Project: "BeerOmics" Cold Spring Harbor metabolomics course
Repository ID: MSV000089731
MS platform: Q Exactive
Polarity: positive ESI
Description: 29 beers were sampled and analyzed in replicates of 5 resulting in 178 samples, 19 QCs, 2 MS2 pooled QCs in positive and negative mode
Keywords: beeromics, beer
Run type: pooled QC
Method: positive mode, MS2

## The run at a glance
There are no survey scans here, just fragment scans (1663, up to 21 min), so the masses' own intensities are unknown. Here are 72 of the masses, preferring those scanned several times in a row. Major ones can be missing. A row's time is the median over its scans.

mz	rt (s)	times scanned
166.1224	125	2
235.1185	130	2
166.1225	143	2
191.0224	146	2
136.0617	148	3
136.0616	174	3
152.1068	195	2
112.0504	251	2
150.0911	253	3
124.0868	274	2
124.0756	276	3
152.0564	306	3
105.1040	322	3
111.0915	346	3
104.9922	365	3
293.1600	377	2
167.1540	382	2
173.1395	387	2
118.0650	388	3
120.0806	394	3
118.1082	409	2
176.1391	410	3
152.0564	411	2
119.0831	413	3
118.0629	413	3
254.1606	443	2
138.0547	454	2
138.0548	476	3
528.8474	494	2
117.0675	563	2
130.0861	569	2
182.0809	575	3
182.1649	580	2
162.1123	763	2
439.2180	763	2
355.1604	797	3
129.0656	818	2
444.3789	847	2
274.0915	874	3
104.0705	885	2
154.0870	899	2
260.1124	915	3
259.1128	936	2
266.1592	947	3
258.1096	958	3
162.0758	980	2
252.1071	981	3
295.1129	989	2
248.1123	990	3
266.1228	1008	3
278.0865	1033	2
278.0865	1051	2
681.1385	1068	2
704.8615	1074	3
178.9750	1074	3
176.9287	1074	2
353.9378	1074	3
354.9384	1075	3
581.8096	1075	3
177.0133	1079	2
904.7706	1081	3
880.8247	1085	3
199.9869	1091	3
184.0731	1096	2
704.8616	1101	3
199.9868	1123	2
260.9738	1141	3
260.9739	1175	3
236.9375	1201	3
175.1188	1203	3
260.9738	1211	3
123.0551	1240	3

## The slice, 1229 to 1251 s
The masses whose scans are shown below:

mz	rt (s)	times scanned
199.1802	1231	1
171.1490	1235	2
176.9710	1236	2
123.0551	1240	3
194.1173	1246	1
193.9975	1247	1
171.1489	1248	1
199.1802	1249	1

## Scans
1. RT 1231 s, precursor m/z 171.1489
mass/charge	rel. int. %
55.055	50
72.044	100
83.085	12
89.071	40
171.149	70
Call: Ion C9H19N2O+, likely [M+H]+ of C9H18N2O; structure open.
Possible structures for C9H18N2O [M+H]+ (probability): 3-Cyclohexyl-1,1-dimethylurea, CN(C)C(=O)NC1CCCCC1 0.26; not listed 0.74
Peaks: 55.055 C4H7+; 72.044 C3H6NO+ loss of C6H13N; 83.085 C6H11+ loss of C3H8N2O; 89.071 C3H9N2O+ loss of C6H10; 171.149 precursor

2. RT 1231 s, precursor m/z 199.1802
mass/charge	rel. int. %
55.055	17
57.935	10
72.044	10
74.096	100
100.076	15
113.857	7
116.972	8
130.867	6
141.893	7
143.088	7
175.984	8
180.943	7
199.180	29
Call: Ion formula probably C11H23N2O+. This spectrum alone may not be enough to confirm it.
Possible structures for C11H22N2O [M+H]+ (probability): 3-cyclohexyl-1,1-diethylurea, CCN(CC)C(=O)NC1CCCCC1 0.14; not listed 0.86
Peaks: 55.055 C4H7+; 72.044 C3H6NO+; 74.096 C4H12N+; 100.076 C5H10NO+ loss of C6H13N; 199.180 precursor

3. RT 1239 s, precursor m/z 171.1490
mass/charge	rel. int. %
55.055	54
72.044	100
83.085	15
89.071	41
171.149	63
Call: Ion C9H19N2O+, likely [M+H]+ of C9H18N2O; structure open.
Possible structures for C9H18N2O [M+H]+ (probability): 3-Cyclohexyl-1,1-dimethylurea, CN(C)C(=O)NC1CCCCC1 0.26; not listed 0.74
Peaks: 55.055 C4H7+; 72.044 C3H6NO+ loss of C6H13N; 83.085 C6H11+ loss of C3H8N2O; 89.071 C3H9N2O+ loss of C6H10; 171.149 precursor

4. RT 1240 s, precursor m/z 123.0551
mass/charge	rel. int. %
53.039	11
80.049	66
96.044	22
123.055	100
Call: [M+H]+ of C6H6N2O, probably Nicotinamide, NC(=O)c1cccnc1. Likely class: Pyridines and derivatives.
Possible structures for C6H6N2O [M+H]+ (probability): Nicotinamide, NC(=O)c1cccnc1 0.89; Isonicotinamide, NC(=O)c1ccncc1 0.04; not listed 0.07
Peaks: 53.039 C4H5+ loss of C2H2N2O; 80.049 C5H6N+ loss of HNCO; 96.044 C5H6NO+ loss of HCN; 123.055 precursor

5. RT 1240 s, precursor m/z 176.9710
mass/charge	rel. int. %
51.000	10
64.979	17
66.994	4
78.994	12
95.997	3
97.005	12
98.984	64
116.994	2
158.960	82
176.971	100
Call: [M+H]+ of CH6O6P2, probably Medronic acid, O=P(O)(O)CP(=O)(O)O.
Possible structures for CH6O6P2 [M+H]+ (probability): Medronic acid, O=P(O)(O)CP(=O)(O)O 0.80; not listed 0.20
Peaks: 97.005 CH6O3P+ loss of HPO3; 158.960 CH5O5P2+ loss of H2O; 176.971 precursor

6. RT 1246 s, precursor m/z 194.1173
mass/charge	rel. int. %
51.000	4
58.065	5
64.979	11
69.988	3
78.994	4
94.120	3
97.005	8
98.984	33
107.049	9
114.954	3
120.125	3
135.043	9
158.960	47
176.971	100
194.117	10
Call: Ion formula probably C11H16NO2+. This spectrum alone may not be enough to confirm it. Some main peaks are unassigned, so the spectrum may be mixed.

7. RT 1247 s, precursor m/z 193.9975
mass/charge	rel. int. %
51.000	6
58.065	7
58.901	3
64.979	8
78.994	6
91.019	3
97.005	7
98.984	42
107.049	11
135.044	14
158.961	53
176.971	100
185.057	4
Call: [M+NH4]+ of CH6O6P2, probably Medronic acid, O=P(O)(O)CP(=O)(O)O.
Possible structures for CH6O6P2 [M+NH4]+ (probability): Medronic acid, O=P(O)(O)CP(=O)(O)O 0.78; not listed 0.22
Peaks: 97.005 CH6O3P+ loss of H4NO3P; 158.961 CH5O5P2+ loss of H2O + NH3; 176.971 CH7O6P2+ loss of NH3

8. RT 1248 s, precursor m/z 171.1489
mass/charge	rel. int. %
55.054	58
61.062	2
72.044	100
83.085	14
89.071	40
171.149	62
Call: Ion C9H19N2O+, likely [M+H]+ of C9H18N2O; structure open.
Possible structures for C9H18N2O [M+H]+ (probability): 3-Cyclohexyl-1,1-dimethylurea, CN(C)C(=O)NC1CCCCC1 0.26; not listed 0.74
Peaks: 55.054 C4H7+; 72.044 C3H6NO+ loss of C6H13N; 83.085 C6H11+ loss of C3H8N2O; 89.071 C3H9N2O+ loss of C6H10; 171.149 precursor

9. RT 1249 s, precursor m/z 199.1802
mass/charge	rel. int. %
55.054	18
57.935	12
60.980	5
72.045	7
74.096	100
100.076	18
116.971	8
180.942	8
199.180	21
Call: Ion C11H23N2O+, likely [M+H]+ of C11H22N2O; structure open. Likely class: Organic carbonic acids and derivatives.
Possible structures for C11H22N2O [M+H]+ (probability): 3-cyclohexyl-1,1-diethylurea, CCN(CC)C(=O)NC1CCCCC1 0.20; not listed 0.80
Peaks: 55.054 C4H7+; 72.045 C3H6NO+; 74.096 C4H12N+; 100.076 C5H10NO+ loss of C6H13N; 199.180 precursor

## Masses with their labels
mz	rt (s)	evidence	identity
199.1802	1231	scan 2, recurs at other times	tentatively C11H23N2O+ (perhaps background, or a peak's tail)
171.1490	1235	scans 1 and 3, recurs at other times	probably C9H18N2O [M+H]+ (perhaps background, or a peak's tail)
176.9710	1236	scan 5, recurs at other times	likely Medronic acid, CH6O6P2 [M+H]+ (perhaps background, or a peak's tail)
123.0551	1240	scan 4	likely Nicotinamide, C6H6N2O [M+H]+
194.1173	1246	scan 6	tentatively C11H16NO2+ (the spectrum may be mixed)
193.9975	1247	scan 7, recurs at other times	likely Medronic acid, CH6O6P2 [M+NH4]+ (perhaps background, or a peak's tail)
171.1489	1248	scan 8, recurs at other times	probably C9H18N2O [M+H]+ (perhaps background, or a peak's tail)
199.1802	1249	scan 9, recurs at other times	probably C11H22N2O [M+H]+ (perhaps background, or a peak's tail)